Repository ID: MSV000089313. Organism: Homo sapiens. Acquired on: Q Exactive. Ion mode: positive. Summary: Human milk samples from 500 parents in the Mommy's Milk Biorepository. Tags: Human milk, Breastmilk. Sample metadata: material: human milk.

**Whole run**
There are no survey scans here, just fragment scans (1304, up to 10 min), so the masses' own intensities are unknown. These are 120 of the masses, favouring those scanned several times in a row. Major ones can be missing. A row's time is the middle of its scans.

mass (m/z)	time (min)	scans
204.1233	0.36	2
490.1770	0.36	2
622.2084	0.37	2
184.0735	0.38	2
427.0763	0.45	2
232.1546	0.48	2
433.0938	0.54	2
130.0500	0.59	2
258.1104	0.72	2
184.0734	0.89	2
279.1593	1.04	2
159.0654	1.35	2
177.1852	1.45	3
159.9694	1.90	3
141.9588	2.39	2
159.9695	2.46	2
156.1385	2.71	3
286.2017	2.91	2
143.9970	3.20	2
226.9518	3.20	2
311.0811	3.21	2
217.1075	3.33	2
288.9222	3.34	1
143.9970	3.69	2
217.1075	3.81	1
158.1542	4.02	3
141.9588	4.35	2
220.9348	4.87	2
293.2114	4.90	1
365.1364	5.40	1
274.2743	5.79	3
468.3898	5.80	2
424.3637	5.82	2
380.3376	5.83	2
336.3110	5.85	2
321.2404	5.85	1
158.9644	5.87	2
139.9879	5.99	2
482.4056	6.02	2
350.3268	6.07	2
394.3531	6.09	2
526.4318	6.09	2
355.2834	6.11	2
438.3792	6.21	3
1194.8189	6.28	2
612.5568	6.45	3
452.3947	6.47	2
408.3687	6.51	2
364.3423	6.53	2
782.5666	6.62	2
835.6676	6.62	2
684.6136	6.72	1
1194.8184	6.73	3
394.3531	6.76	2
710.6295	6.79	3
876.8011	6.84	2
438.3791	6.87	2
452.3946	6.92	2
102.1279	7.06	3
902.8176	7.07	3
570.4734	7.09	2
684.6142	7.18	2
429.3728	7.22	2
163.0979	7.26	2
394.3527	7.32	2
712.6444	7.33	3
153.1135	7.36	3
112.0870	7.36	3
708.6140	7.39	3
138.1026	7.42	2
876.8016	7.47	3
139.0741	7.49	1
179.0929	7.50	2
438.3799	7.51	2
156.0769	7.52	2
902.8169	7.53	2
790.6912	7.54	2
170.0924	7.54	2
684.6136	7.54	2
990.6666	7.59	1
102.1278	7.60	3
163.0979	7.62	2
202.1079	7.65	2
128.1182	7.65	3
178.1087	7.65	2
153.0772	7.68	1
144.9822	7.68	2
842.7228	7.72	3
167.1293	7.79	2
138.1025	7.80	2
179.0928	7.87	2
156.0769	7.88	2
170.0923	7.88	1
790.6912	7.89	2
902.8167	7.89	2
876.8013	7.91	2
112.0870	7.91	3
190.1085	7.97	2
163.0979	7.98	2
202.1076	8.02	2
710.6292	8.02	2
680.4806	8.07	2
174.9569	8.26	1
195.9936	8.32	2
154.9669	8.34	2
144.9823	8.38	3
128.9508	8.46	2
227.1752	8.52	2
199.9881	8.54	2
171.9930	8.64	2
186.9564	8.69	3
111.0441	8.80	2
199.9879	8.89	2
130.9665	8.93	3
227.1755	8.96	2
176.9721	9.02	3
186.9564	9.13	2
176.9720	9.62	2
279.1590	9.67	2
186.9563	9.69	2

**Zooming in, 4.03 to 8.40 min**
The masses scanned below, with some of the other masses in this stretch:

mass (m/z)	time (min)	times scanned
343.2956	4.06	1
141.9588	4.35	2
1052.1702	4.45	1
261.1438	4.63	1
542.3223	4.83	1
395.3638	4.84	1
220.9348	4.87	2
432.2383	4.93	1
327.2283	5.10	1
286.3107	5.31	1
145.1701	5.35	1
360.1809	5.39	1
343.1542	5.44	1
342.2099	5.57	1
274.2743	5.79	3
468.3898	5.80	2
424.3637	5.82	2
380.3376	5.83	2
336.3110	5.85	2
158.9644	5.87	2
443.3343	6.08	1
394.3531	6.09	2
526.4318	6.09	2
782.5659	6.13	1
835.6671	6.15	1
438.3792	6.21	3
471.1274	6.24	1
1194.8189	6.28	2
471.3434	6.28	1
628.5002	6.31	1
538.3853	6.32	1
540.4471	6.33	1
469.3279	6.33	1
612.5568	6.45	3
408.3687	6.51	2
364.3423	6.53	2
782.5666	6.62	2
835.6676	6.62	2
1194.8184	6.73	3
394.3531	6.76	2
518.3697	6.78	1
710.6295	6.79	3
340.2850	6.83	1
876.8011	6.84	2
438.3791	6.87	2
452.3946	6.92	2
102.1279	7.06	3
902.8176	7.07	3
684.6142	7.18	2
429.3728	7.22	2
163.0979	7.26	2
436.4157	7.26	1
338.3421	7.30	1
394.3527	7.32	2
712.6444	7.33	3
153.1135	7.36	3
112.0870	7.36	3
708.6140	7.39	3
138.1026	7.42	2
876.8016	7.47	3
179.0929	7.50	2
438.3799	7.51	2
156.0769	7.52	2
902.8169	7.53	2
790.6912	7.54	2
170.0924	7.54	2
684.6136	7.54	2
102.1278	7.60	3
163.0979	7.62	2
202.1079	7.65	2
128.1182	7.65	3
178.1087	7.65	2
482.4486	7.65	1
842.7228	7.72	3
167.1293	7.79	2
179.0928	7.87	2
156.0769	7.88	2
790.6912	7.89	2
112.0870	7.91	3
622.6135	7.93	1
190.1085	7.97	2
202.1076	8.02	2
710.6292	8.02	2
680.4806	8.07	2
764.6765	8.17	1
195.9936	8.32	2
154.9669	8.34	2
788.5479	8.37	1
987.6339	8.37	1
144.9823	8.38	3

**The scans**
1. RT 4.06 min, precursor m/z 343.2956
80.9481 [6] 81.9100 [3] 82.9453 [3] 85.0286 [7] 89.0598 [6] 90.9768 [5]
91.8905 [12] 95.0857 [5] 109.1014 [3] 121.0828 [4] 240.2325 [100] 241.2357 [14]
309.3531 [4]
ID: Ion formula C19H39N2O3+; adduct and structure open. (p = 0.97).
Peaks:
240.2325 C15H30NO+ (C4H9NO2 lost)
95.0857 C7H11+
85.0286 C4H5O2+

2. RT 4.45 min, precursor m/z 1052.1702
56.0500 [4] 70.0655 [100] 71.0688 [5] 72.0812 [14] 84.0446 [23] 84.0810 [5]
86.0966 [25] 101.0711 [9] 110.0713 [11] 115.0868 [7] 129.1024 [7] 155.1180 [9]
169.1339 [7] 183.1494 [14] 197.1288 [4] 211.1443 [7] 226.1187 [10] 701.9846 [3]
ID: Low-mass fragments fit 169.1339 C9H17N2O+, 155.1180 C8H15N2O+, 129.1024 C6H13N2O+, 115.0868 C5H11N2O+, 110.0713 C5H8N3+, 101.0711 C4H9N2O+, 86.0966 C5H12N+, 84.0810 C5H10N+, 84.0446 C4H6NO+, 72.0812 C4H10N+, 70.0655 C4H8N+. Often a marker: 86.0966 (leucine or isoleucine immonium), 84.0446 (glutamate or glutamine fragment), 70.0655 (proline immonium); isomers are possible. Formula: undetermined. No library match.

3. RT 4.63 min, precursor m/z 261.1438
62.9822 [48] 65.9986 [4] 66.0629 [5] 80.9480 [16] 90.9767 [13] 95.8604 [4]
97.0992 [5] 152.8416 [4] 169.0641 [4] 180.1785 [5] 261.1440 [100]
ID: Reads as inorganic or metal-containing ion. (p = 0.80)

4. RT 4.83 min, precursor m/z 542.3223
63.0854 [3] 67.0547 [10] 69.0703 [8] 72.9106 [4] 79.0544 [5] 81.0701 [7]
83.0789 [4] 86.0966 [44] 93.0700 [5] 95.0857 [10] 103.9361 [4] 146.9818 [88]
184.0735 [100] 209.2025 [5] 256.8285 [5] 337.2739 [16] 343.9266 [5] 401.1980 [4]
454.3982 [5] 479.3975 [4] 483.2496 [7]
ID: Ion formula C26H50NNaO7P+; adduct and structure open. (p = 0.98). Class: Glycerophospholipids.
Peaks:
483.2496 C23H41NaO7P+ (C3H9N lost)
337.2739 C21H37O3+
146.9818 C2H5NaO4P+
95.0857 C7H11+
93.0700 C7H9+
86.0966 C5H12N+
81.0701 C6H9+
79.0544 C6H7+
69.0703 C5H9+
67.0547 C5H7+

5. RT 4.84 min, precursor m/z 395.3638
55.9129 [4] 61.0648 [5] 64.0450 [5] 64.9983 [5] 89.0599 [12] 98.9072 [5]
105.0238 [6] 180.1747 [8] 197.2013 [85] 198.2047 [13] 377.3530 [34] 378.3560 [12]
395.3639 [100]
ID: Ion formula C24H47N2O2+; adduct and structure open. (p = 0.99).
Peaks:
395.3639 C24H47N2O2+ (precursor)
377.3530 C24H45N2O+ (H2O lost)
197.2013 C12H25N2+ (C12H22O2 lost)
180.1747 C12H22N+
61.0648 C3H9O+
Possible structures for C24H46N2O2 [M+H]+ (probability):
0.21 1,14-diazacyclohexacosane-2,15-dione, O=C1CCCCCCCCCCCNC(=O)CCCCCCCCCCCN1
0.79 other

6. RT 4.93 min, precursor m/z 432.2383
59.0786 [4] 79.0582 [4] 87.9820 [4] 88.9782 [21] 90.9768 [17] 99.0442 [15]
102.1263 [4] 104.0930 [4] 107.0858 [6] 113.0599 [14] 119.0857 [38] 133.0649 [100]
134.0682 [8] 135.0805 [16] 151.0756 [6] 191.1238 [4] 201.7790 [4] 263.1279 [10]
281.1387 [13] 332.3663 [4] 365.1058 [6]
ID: Likely formula C24H30O6 ([M+NH4]+, ion C24H34NO6+). (p = 0.93).
Peaks:
281.1387 C15H21O5+ (C9H13NO lost)
263.1279 C15H19O4+ (C9H15NO2 lost)
151.0756 C9H11O2+
135.0805 C9H11O+
133.0649 C9H9O+
119.0857 C9H11+
113.0599 C6H9O2+
107.0858 C8H11+
99.0442 C5H7O2+
Possible structures for C24H30O6 [M+NH4]+ (probability):
0.22 Dimethyldibenzylidene sorbitol, Cc1ccc(C2OC3COC(c4ccc(C)c(C)c4)OC3C(C(O)CO)O2)cc1C
0.07 Cc1ccc(C2OCC(C(O)C(O)C3COC(c4ccc(C)c(C)c4)O3)O2)cc1C
0.06 CCc1ccc(C2OC3COC(c4ccc(CC)cc4)OC3C(C(O)CO)O2)cc1
0.05 Cc1cc(C)cc(C2OC3COC(c4cc(C)cc(C)c4)OC3C(C(O)CO)O2)c1
0.60 other

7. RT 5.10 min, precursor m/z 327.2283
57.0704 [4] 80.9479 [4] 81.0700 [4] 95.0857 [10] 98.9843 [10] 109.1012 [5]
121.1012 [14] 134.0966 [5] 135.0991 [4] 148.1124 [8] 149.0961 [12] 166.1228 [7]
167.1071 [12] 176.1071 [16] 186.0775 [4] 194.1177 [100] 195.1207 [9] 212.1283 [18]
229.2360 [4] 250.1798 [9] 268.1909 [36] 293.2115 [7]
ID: Likely formula C17H27NO4 ([M+NH4]+, ion C17H31N2O4+). (p = 0.95).
Peaks:
268.1909 C15H26NO3+ (C2H5NO lost)
250.1798 C15H24NO2+ (C2H7NO2 lost)
212.1283 C11H18NO3+ (C6H13NO lost)
194.1177 C11H16NO2+ (C6H15NO2 lost)
176.1071 C11H14NO+
167.1071 C10H15O2+ (C7H16N2O2 lost)
166.1228 C10H16NO+ (C7H15NO3 lost)
149.0961 C10H13O+ (C7H18N2O3 lost)
148.1124 C10H14N+ (C7H17NO4 lost)
134.0966 C9H12N+ (C8H19NO4 lost)
121.1012 C9H13+
109.1012 C8H13+
95.0857 C7H11+
81.0700 C6H9+

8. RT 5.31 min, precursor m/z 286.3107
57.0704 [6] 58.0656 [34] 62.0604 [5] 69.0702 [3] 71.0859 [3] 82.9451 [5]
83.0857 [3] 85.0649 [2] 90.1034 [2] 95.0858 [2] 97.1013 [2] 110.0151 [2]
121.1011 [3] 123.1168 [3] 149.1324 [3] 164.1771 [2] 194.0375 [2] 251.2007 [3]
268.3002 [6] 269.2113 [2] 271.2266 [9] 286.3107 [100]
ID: Likely formula C18H39NO ([M+H]+, ion C18H40NO+). (p = 0.77).
Peaks:
286.3107 C18H40NO+ (precursor)
268.3002 C18H38N+ (H2O lost)
123.1168 C9H15+
97.1013 C7H13+
95.0858 C7H11+
85.0649 C5H9O+
83.0857 C6H11+
71.0859 C5H11+
69.0702 C5H9+
62.0604 C2H8NO+
58.0656 C3H8N+
57.0704 C4H9+

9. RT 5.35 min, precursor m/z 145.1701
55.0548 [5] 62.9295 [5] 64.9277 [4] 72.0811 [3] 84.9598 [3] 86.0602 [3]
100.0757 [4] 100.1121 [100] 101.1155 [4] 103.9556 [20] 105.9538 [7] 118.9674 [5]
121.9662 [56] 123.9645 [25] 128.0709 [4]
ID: Likely formula C8H20N2 ([M+H]+, ion C8H21N2+). Some main peaks are unassigned, so the spectrum may be mixed.

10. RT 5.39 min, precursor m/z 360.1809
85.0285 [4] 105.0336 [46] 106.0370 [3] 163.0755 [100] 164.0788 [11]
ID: Ion formula C20H26NO5+; adduct and structure open. (p = 0.92). Class: Benzene and substituted derivatives.
Peaks:
163.0755 C10H11O2+ (C10H15NO3 lost)
105.0336 C7H5O+

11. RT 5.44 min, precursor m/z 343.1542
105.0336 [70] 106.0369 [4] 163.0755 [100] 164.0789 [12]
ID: Ion formula C20H23O5+; adduct and structure open. (p = 1.00).
Peaks:
163.0755 C10H11O2+ (C10H12O3 lost)
105.0336 C7H5O+

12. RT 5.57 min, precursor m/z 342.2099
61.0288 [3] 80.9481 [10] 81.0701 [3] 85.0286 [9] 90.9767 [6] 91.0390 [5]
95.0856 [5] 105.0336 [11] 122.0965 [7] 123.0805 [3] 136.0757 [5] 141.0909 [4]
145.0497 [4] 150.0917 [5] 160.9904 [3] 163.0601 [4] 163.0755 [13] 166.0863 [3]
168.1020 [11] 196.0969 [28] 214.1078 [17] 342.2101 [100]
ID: Low-mass fragments fit 168.1020 C9H14NO2+, 150.0917 C9H12NO+, 141.0909 C8H13O2+, 136.0757 C8H10NO+, 123.0805 C8H11O+, 122.0965 C8H12N+, 95.0856 C7H11+, 91.0390 C3H7O3+, 85.0286 C4H5O2+, 81.0701 C6H9+, 61.0288 C2H5O2+. Often a marker: 136.0757 (tyrosine immonium); isomers are possible. Formula: undetermined. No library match.

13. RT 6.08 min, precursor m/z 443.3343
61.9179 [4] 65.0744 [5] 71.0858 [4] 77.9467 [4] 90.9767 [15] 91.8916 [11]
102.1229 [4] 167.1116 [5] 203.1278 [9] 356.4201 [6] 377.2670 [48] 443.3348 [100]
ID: Likely formula C23H48O6 ([M+Na]+, ion C23H48NaO6+). This ion alone may not settle the call. (p = 0.92).
Peaks:
443.3348 C23H48NaO6+ (precursor)
203.1278 C10H19O4+
71.0858 C5H11+

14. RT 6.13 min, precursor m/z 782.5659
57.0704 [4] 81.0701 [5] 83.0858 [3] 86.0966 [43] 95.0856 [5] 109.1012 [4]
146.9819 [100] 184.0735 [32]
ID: Likely formula C42H82NO8P ([M+Na]+, ion C42H82NNaO8P+). (p = 0.73).
Peaks:
146.9819 C2H5NaO4P+
109.1012 C8H13+
95.0856 C7H11+
86.0966 C5H12N+
81.0701 C6H9+
57.0704 C4H9+

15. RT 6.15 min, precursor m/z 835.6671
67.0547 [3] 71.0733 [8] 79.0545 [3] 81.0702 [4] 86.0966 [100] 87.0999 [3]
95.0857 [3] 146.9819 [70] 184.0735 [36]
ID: Tentative composition C47H93N2NaO6P+. (p = 0.65).
Peaks:
146.9819 C2H5NaO4P+
86.0966 C5H12N+
81.0702 C6H9+

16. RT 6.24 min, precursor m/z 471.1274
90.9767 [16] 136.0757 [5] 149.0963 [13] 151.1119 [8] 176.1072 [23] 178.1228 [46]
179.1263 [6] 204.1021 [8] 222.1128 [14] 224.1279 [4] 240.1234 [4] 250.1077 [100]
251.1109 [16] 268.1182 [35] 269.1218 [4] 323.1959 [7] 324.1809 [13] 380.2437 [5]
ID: Low-mass fragments fit 151.1119 C10H15O+, 149.0963 C10H13O+, 136.0757 C8H10NO+. Formula: undetermined. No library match.

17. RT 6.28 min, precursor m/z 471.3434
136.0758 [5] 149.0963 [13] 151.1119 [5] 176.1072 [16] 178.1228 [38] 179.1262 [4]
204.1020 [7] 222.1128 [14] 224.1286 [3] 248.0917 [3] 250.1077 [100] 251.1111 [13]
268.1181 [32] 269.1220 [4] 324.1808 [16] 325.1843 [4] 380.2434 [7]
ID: Low-mass fragments fit 151.1119 C10H15O+, 149.0963 C10H13O+, 136.0758 C8H10NO+. Ranked ion formulas (unconfirmed): C25H47N2O6+, score 0.18. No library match.

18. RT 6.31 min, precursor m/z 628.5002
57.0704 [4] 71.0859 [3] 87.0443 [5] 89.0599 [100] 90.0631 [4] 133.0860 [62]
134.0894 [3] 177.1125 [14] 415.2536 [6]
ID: [M+NH4]+ of C32H66O10; a weak lead is CCCCCCCCCCCCCCOCCOCCOCCOCCOCCOCCOCCOCCOCCO or something close to it. (p = 0.65).
Peaks:
415.2536 C18H39O10+
177.1125 C8H17O4+
133.0860 C6H13O3+
89.0599 C4H9O2+
87.0443 C4H7O2+
57.0704 C4H9+

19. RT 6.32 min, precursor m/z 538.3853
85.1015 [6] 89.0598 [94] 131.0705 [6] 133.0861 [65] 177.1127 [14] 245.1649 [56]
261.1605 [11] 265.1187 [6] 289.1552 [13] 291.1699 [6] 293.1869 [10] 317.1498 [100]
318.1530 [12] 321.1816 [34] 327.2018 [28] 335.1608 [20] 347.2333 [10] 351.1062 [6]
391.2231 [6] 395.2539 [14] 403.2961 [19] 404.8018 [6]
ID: Low-mass fragments fit 133.0861 C6H13O3+, 131.0705 C6H11O3+, 89.0598 C4H9O2+, 85.1015 C6H13+. Often a marker: 133.0861 (polyethylene glycol unit), 89.0598 (polyethylene glycol unit); isomers are possible. Ranked ion formulas (unconfirmed): C29H52N3O6+, score 0.18. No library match.

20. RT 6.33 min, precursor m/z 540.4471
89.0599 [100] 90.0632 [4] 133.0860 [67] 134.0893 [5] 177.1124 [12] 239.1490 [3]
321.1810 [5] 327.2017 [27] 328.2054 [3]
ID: [M+NH4]+ of C28H58O8; a weak lead is CCCCCCCCCCCCCCOCCOCCOCCOCCOCCOCCOCCO or something close to it. (p = 0.60).
Peaks:
327.2017 C14H31O8+

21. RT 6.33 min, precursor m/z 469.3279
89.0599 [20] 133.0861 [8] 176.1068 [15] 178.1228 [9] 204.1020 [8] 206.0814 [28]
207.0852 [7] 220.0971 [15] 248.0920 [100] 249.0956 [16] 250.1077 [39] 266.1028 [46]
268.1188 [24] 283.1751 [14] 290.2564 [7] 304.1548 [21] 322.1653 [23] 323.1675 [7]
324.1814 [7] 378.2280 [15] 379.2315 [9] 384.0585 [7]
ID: Likely formula C25H41NO6 ([M+NH4]+, ion C25H45N2O6+). A better scan would help confirm this. (p = 0.77).
Peaks:
324.1814 C17H26NO5+ (C8H19NO lost)
268.1188 C13H18NO5+
250.1077 C13H16NO4+
248.0920 C13H14NO4+
220.0971 C12H14NO3+
206.0814 C11H12NO3+
204.1020 C12H14NO2+
178.1228 C11H16NO+
176.1068 C11H14NO+

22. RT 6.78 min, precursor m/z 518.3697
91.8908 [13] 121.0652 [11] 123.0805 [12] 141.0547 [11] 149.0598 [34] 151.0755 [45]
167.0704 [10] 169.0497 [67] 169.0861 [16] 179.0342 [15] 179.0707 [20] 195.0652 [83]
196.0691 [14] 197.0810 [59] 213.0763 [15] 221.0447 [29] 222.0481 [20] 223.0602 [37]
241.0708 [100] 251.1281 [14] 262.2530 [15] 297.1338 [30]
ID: Likely formula C27H48O8 ([M+NH4]+, ion C27H52NO8+). (p = 0.92).
Peaks:
262.2530 C18H32N+
251.1281 C14H19O4+
241.0708 C11H13O6+
223.0602 C11H11O5+
221.0447 C11H9O5+
213.0763 C10H13O5+
197.0810 C10H13O4+
195.0652 C10H11O4+
179.0707 C10H11O3+
179.0342 C9H7O4+
169.0861 C9H13O3+
169.0497 C8H9O4+
167.0704 C9H11O3+
151.0755 C9H11O2+
149.0598 C9H9O2+
141.0547 C7H9O3+
123.0805 C8H11O+
121.0652 C8H9O+

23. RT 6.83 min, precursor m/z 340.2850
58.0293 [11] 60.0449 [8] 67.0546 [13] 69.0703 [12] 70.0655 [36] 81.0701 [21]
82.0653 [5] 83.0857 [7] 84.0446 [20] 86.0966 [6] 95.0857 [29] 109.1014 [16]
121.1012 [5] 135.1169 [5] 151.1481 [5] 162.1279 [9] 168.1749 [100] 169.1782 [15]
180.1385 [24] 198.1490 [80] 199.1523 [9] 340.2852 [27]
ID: Ion formula C20H38NO3+; adduct and structure open. (p = 0.99).
Peaks:
340.2852 C20H38NO3+ (precursor)
198.1490 C11H20NO2+ (C9H18O lost)
180.1385 C11H18NO+ (C9H20O2 lost)
168.1749 C11H22N+ (C9H16O3 lost)
162.1279 C11H16N+
151.1481 C11H19+ (C9H19NO3 lost)
135.1169 C10H15+
121.1012 C9H13+
109.1014 C8H13+
95.0857 C7H11+
86.0966 C5H12N+
84.0446 C4H6NO+
83.0857 C6H11+
82.0653 C5H8N+
81.0701 C6H9+
70.0655 C4H8N+
69.0703 C5H9+
67.0546 C5H7+
60.0449 C2H6NO+
58.0293 C2H4NO+

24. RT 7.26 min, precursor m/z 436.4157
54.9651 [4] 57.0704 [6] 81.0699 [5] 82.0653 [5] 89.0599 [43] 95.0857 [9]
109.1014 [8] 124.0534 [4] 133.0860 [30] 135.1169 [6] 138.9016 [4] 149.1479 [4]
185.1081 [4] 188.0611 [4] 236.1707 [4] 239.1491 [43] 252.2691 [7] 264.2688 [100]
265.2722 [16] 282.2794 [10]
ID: Fragments are those of a ceramide. Mass fits Cer 28:1;O2, C28H55NO3, as [M+H-H2O]+.
Peaks:
282.2794 C18H36NO+ (C10H18O lost)
264.2688 C18H34N+ (C10H20O2 lost)
252.2691 C17H34N+ (C11H20O2 lost)
135.1169 C10H15+
109.1014 C8H13+
95.0857 C7H11+
82.0653 C5H8N+
81.0699 C6H9+
57.0704 C4H9+

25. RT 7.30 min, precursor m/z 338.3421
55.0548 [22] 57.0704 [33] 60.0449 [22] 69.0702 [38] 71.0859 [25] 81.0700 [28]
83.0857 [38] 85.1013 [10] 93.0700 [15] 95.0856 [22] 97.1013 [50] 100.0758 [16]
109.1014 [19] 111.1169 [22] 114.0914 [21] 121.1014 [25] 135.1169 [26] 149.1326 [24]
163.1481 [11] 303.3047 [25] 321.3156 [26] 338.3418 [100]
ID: FA 22:1 amide, C22H43NO, [M+H]+ (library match). Double-bond position and branching are not determined.
Peaks:
338.3418 C22H44NO+ (precursor)
321.3156 C22H41O+ (NH3 lost)
303.3047 C22H39+ (H2O + NH3 lost)
163.1481 C12H19+
149.1326 C11H17+
135.1169 C10H15+
121.1014 C9H13+
114.0914 C6H12NO+
111.1169 C8H15+
109.1014 C8H13+
100.0758 C5H10NO+
97.1013 C7H13+
95.0856 C7H11+
93.0700 C7H9+
85.1013 C6H13+
83.0857 C6H11+
81.0700 C6H9+
71.0859 C5H11+
69.0702 C5H9+
57.0704 C4H9+
55.0548 C4H7+

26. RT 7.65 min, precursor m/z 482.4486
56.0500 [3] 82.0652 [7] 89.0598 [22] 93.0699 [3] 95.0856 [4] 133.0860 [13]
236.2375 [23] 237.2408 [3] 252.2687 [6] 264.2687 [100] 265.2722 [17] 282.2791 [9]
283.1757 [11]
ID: Low-mass fragments fit 133.0860 C6H13O3+, 89.0598 C4H9O2+, 82.0652 C5H8N+. Often a marker: 89.0598 (polyethylene glycol unit); isomers are possible. Formula: undetermined. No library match.

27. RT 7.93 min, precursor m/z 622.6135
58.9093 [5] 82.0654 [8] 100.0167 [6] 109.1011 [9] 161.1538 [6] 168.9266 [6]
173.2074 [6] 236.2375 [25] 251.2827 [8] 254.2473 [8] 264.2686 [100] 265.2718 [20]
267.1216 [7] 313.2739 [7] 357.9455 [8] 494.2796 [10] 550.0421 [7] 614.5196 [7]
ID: Likely formula C40H79NO3 ([M+H]+, ion C40H80NO3+). A better scan would help confirm this. (p = 0.92).
Peaks:
313.2739 C19H37O3+
264.2686 C18H34N+
254.2473 C16H32NO+
236.2375 C16H30N+
161.1538 C9H21O2+
109.1011 C8H13+
82.0654 C5H8N+

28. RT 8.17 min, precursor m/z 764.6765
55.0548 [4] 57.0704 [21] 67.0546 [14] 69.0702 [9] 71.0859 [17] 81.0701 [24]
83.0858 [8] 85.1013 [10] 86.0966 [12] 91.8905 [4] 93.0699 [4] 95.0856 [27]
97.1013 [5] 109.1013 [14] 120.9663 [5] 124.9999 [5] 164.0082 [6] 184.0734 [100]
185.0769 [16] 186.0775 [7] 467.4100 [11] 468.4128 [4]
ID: Low-mass fragments fit 109.1013 C8H13+, 97.1013 C7H13+, 95.0856 C7H11+, 86.0966 C5H12N+, 85.1013 C6H13+, 83.0858 C6H11+, 81.0701 C6H9+, 71.0859 C5H11+, 69.0702 C5H9+, 67.0546 C5H7+, 57.0704 C4H9+. Formula: undetermined. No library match.

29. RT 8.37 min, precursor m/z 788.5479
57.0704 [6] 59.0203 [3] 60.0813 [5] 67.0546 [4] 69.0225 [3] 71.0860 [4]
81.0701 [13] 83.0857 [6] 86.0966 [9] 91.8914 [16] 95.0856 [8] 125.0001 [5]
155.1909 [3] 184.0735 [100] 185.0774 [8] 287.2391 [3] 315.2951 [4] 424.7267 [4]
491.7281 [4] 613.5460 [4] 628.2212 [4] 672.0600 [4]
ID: Probably PS 36:2, C42H78NO10P, as [M+H]+. (p = 0.82).
Peaks:
184.0735 C5H15NO4P+
125.0001 C2H6O4P+
95.0856 C7H11+
86.0966 C5H12N+
83.0857 C6H11+
81.0701 C6H9+
67.0546 C5H7+
60.0813 C3H10N+
57.0704 C4H9+

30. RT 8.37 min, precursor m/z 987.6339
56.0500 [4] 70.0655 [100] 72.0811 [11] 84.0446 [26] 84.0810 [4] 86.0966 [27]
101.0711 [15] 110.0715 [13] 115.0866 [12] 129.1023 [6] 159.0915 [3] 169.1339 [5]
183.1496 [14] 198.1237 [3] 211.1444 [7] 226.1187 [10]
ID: Low-mass fragments fit 169.1339 C9H17N2O+, 129.1023 C6H13N2O+, 115.0866 C5H11N2O+, 110.0715 C5H8N3+, 101.0711 C4H9N2O+, 86.0966 C5H12N+, 84.0446 C4H6NO+, 72.0811 C4H10N+, 70.0655 C4H8N+. Often a marker: 86.0966 (leucine or isoleucine immonium), 84.0446 (glutamate or glutamine fragment), 70.0655 (proline immonium); isomers are possible. Formula: undetermined. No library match.

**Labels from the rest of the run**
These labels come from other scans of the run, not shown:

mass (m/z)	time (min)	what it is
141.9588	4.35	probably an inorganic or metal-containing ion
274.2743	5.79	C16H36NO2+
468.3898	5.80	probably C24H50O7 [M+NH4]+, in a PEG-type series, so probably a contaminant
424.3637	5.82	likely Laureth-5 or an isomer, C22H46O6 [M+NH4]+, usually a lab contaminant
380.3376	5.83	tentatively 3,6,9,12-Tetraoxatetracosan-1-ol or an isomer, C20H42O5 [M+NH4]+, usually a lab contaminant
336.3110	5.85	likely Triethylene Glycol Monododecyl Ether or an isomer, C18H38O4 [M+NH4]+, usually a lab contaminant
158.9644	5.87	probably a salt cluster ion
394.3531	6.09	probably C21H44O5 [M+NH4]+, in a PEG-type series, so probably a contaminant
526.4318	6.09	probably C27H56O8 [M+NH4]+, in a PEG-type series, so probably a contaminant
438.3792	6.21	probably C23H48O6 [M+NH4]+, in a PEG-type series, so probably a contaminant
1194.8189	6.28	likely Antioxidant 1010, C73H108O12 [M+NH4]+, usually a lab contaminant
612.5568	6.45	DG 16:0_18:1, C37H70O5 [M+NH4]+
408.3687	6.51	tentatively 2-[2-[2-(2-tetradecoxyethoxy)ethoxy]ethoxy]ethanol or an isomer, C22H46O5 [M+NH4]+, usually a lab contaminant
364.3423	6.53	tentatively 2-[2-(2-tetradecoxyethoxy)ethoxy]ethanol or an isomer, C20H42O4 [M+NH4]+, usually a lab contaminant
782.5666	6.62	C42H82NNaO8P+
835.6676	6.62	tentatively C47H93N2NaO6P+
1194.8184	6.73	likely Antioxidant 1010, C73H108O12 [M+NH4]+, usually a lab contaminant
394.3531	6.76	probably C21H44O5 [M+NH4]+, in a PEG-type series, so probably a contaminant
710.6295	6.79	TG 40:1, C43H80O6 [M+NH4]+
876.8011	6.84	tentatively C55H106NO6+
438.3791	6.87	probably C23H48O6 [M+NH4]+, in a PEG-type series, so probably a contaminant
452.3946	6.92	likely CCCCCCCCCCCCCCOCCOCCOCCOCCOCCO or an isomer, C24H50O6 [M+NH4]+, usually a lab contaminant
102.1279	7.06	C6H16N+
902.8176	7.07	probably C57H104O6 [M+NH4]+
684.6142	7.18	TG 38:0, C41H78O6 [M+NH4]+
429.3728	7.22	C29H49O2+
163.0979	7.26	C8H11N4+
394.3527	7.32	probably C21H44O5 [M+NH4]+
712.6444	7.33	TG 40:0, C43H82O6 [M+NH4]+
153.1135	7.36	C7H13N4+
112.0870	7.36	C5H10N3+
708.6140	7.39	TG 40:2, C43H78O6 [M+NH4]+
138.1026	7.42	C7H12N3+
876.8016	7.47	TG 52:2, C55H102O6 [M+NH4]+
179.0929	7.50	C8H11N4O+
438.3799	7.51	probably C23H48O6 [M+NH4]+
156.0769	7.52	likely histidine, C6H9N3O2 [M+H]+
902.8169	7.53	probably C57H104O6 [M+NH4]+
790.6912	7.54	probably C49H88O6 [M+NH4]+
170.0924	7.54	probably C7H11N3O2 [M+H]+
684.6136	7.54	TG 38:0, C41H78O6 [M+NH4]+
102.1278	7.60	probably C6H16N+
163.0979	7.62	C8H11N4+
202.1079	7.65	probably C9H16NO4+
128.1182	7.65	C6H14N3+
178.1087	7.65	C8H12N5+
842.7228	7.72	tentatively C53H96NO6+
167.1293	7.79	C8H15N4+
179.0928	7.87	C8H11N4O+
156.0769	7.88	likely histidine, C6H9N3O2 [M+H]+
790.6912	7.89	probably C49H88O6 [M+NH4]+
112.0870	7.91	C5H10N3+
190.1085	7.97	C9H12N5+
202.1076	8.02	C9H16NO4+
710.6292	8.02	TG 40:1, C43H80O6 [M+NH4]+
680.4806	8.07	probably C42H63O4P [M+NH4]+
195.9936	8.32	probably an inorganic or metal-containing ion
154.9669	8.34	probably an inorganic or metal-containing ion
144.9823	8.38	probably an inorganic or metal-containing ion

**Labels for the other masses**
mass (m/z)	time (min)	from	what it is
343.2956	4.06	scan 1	C19H39N2O3+
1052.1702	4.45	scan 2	unknown
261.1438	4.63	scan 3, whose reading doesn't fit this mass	unknown
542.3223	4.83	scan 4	C26H50NNaO7P+
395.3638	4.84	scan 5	C24H47N2O2+
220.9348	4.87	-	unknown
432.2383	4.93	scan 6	probably C24H30O6 [M+NH4]+
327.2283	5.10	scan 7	probably C17H27NO4 [M+NH4]+
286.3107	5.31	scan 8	probably C18H39NO [M+H]+
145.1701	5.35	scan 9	probably C8H20N2 [M+H]+ (the spectrum may be mixed)
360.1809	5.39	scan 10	C20H26NO5+
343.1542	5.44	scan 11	C20H23O5+
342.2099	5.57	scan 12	unknown
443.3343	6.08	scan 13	probably C23H48O6 [M+Na]+
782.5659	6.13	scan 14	probably C42H82NO8P [M+Na]+
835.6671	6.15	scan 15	tentatively C47H93N2NaO6P+
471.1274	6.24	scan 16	unknown
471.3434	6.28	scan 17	unknown
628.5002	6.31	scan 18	tentatively CCCCCCCCCCCCCCOCCOCCOCCOCCOCCOCCOCCOCCOCCO or an isomer, C32H66O10 [M+NH4]+, usually a lab contaminant
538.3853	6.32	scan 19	unknown
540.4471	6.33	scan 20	tentatively CCCCCCCCCCCCCCOCCOCCOCCOCCOCCOCCOCCO or an isomer, C28H58O8 [M+NH4]+, usually a lab contaminant
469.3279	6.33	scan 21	probably C25H41NO6 [M+NH4]+
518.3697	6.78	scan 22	probably C27H48O8 [M+NH4]+
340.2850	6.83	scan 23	C20H38NO3+
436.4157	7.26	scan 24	Cer 28:1;O2, C28H55NO3 [M+H-H2O]+
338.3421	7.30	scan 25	putatively FA 22:1 amide, C22H43NO [M+H]+, usually a lab contaminant
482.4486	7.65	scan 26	unknown
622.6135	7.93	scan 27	probably C40H79NO3 [M+H]+
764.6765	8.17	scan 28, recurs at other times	unknown (perhaps background, or a peak's tail)
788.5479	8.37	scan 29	likely PS 36:2, C42H78NO10P [M+H]+
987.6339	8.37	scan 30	unknown